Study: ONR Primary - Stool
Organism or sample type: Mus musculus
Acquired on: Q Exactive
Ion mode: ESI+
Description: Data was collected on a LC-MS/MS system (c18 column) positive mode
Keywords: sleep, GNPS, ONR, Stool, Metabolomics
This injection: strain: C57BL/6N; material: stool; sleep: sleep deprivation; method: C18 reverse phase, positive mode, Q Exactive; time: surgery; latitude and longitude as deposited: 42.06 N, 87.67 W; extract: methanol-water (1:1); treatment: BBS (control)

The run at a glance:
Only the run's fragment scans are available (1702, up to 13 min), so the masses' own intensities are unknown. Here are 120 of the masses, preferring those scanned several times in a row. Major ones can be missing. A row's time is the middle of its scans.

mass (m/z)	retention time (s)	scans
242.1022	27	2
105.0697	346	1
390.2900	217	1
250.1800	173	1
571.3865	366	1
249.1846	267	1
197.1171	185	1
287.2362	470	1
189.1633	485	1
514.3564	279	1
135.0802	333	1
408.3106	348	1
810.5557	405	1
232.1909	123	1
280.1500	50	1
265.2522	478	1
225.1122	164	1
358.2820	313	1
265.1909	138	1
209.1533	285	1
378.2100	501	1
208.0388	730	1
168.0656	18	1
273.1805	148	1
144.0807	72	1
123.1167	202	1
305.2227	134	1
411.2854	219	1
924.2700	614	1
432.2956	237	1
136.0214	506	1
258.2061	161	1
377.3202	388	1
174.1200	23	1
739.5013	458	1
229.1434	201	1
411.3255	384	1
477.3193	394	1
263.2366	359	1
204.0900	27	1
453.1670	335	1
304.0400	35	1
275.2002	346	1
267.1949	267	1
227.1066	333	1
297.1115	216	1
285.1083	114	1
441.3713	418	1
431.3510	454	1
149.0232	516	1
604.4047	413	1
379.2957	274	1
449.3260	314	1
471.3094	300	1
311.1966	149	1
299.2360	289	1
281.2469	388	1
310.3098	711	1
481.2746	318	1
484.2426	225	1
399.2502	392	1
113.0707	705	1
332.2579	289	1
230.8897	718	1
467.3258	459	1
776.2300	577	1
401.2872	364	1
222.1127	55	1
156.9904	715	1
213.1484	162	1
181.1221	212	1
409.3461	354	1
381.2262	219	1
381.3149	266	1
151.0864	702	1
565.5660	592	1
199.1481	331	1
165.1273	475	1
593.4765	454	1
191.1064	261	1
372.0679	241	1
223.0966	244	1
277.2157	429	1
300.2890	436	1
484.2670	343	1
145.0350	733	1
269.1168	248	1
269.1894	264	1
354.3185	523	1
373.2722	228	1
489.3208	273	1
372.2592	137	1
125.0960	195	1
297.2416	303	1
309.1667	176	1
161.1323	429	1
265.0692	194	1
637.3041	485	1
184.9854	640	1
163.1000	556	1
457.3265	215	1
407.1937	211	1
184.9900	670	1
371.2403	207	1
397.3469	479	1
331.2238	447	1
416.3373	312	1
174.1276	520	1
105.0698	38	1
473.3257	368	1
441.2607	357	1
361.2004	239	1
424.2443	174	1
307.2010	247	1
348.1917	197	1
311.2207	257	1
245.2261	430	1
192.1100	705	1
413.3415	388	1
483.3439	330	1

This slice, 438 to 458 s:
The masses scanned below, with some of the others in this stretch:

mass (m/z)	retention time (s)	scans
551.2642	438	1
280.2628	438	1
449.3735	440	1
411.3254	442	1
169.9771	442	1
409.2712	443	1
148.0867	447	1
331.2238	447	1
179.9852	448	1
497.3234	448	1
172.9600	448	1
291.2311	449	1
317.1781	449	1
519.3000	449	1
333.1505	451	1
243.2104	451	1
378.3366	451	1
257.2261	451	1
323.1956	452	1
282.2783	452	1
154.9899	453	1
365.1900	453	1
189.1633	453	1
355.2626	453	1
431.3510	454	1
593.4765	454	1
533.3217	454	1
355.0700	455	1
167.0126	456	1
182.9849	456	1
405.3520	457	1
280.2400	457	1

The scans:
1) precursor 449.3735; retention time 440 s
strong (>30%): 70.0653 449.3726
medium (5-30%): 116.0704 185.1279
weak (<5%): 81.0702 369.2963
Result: Best ion formula, uncertain: C27H49N2O3+. Estimated probability 0.73. Class: Carboxylic acids and derivatives.
Peak formulas, by exact mass:
- 449.3726 = C27H49N2O3+ precursor
- 185.1279 = C9H17N2O2+
- 116.0704 = C5H10NO2+
- 70.0653 = C4H8N+

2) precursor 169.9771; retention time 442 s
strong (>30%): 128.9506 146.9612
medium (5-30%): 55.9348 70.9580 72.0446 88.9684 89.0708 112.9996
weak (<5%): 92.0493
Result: Likely inorganic or metal-containing ion. Estimated probability 0.80.

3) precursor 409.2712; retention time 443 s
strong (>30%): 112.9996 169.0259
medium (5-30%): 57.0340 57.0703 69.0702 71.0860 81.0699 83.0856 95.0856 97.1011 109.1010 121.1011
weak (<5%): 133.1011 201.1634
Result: Likely formula C20H41O6P ([M+H]+, ion C20H42O6P+). Estimated probability 0.89.
Peak formulas, by exact mass:
- 201.1634 = C15H21+
- 169.0259 = C4H10O5P+
- 133.1011 = C10H13+
- 121.1011 = C9H13+
- 112.9996 = CH6O4P+
- 109.1010 = C8H13+
- 97.1011 = C7H13+
- 95.0856 = C7H11+
- 83.0856 = C6H11+
- 81.0699 = C6H9+
- 71.0860 = C5H11+
- 69.0702 = C5H9+
- 57.0703 = C4H9+
- 57.0340 = C3H5O+
Chance of each structure for C20H41O6P [M+H]+:
- CCCCCCCCCCCCCCCC1OCC(COP(=O)(O)OC)O1 (in silico), p=0.19
- not listed, p=0.81

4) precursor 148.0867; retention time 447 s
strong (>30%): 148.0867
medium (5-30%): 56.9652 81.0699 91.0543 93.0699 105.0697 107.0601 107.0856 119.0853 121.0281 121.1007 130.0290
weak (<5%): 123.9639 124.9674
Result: Best ion formula, uncertain: C8H10N3+.

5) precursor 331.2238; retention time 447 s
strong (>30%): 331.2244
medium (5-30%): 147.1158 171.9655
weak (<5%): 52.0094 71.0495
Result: Ion formula C19H32NaO3+; adduct and structure open. Another ion of the same compound would help confirm this. Estimated probability 0.98.
Peak formulas, by exact mass:
- 331.2244 = C19H32NaO3+ precursor
- 147.1158 = C11H15+ (loss of C8H17NaO3)
- 71.0495 = C4H7O+

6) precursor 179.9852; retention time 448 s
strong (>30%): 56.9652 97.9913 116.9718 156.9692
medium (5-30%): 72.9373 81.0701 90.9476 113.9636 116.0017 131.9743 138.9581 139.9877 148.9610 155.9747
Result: Likely inorganic or metal-containing ion. Estimated probability 0.80.

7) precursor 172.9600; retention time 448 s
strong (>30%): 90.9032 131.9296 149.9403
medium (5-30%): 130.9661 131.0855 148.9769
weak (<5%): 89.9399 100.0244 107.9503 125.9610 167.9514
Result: Likely inorganic or metal-containing ion. Estimated probability 0.80.

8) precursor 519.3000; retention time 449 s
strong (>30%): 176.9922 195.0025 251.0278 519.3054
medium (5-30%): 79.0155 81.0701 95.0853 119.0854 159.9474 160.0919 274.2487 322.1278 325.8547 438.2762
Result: Low-mass fragments fit 119.0854 C9H11+, 95.0853 C7H11+, 81.0701 C6H9+. No confident formula. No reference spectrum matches.

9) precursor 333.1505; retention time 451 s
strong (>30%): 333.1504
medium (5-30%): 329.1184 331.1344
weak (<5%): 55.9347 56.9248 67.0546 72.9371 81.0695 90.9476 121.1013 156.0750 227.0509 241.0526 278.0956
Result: Probably not a sample metabolite as such: iron adduct ion, FeC18H29O2+. Estimated probability 0.58.

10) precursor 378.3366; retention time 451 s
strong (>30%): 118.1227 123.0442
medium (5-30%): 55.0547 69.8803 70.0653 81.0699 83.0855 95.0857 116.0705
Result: [M+H]+ of C24H43NO2; a weak lead is N-(6-hydroxyhexyl)octadeca-6,9,12-trienamide, CCCCCC=CCC=CCC=CCCCCC(=O)NCCCCCCO or something close to it. Estimated probability 0.51.
Peak formulas, by exact mass:
- 123.0442 = C7H7O2+
- 118.1227 = C6H16NO+
- 116.0705 = C5H10NO2+
- 95.0857 = C7H11+
- 83.0855 = C6H11+
- 81.0699 = C6H9+
- 70.0653 = C4H8N+
- 55.0547 = C4H7+

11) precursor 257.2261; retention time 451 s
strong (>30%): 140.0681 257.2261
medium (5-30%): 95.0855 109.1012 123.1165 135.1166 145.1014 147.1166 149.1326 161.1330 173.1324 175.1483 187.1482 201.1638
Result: Ion formula C19H29+; adduct and structure open. Estimated probability 0.99.
Peak formulas, by exact mass:
- 257.2261 = C19H29+ precursor
- 201.1638 = C15H21+ (loss of C4H8)
- 187.1482 = C14H19+ (loss of C5H10)
- 175.1483 = C13H19+ (loss of C6H10)
- 173.1324 = C13H17+ (loss of C6H12)
- 161.1330 = C12H17+ (loss of C7H12)
- 149.1326 = C11H17+ (loss of C8H12)
- 147.1166 = C11H15+ (loss of C8H14)
- 145.1014 = C11H13+ (loss of C8H16)
- 135.1166 = C10H15+ (loss of C9H14)
- 123.1165 = C9H15+ (loss of C10H14)
- 109.1012 = C8H13+ (loss of C11H16)
- 95.0855 = C7H11+ (loss of C12H18)

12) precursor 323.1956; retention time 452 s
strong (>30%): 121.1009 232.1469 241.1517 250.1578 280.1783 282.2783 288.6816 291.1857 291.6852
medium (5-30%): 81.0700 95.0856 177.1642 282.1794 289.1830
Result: Low-mass fragments fit 121.1009 C9H13+, 95.0856 C7H11+, 81.0700 C6H9+. No confident formula. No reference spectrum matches.

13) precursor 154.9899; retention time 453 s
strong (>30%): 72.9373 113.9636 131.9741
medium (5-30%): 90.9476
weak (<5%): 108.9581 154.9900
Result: Likely inorganic or metal-containing ion. Estimated probability 0.80.

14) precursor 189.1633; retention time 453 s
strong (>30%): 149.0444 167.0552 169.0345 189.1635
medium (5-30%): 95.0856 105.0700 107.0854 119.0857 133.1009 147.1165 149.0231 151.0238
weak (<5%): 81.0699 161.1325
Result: Likely siloxane background ion. Estimated probability 0.95.

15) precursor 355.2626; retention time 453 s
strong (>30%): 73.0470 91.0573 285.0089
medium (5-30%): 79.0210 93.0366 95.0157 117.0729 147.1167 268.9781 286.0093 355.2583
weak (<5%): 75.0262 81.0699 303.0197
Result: Probably not a sample metabolite as such: aluminium adduct ion, AlC17H39NO3Na+. Estimated probability 0.72.

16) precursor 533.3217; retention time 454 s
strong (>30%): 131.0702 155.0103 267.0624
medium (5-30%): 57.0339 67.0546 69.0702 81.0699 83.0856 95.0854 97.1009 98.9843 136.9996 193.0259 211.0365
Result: Low-mass fragments fit 131.0702 C6H11O3+, 97.1009 C7H13+, 95.0854 C7H11+, 83.0856 C6H11+, 81.0699 C6H9+, 69.0702 C5H9+, 67.0546 C5H7+, 57.0339 C3H5O+. Formula candidates: C27H50O8P+, score 0.10. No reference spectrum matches.

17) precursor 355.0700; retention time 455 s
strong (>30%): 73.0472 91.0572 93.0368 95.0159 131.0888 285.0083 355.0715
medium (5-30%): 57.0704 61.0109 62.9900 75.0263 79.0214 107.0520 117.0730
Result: Low-mass fragments fit 57.0704 C4H9+. No confident formula. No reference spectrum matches.

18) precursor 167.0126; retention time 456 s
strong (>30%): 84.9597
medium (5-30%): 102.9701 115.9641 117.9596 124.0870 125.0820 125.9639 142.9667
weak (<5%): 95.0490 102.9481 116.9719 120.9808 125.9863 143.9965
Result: Likely inorganic or metal-containing ion. Estimated probability 0.80.

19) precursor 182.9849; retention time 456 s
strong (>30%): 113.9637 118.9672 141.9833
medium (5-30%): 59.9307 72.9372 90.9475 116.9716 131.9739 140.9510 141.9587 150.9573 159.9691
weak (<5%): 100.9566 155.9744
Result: Likely inorganic or metal-containing ion. Estimated probability 0.80.

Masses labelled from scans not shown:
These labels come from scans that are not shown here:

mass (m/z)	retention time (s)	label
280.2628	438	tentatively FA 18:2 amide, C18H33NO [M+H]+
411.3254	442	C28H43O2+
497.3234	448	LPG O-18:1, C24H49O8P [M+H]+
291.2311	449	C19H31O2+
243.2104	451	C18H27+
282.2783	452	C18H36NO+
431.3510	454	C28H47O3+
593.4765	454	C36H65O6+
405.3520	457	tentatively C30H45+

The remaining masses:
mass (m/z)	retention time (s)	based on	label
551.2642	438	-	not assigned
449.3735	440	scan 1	tentatively C27H49N2O3+
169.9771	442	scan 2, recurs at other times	probably an inorganic or metal-containing ion (perhaps background, or a peak's tail)
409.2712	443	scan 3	probably C20H41O6P [M+H]+
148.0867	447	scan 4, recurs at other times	tentatively C8H10N3+ (perhaps background, or a peak's tail)
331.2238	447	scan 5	probably C19H32NaO3+
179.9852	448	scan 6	probably an inorganic or metal-containing ion
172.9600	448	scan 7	probably an inorganic or metal-containing ion
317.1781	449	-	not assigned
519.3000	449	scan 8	not assigned
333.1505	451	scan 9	probably an iron adduct ion
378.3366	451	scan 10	tentatively N-(6-hydroxyhexyl)octadeca-6,9,12-trienamide or an isomer, C24H43NO2 [M+H]+
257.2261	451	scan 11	C19H29+
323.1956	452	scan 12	not assigned
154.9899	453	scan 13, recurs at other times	probably an inorganic or metal-containing ion (perhaps background, or a peak's tail)
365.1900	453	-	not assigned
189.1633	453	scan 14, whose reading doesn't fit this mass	not assigned
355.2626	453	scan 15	probably an aluminium adduct ion
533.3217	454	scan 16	not assigned
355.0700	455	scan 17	not assigned
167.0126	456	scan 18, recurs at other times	probably an inorganic or metal-containing ion (perhaps background, or a peak's tail)
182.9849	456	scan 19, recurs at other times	probably an inorganic or metal-containing ion (perhaps background, or a peak's tail)
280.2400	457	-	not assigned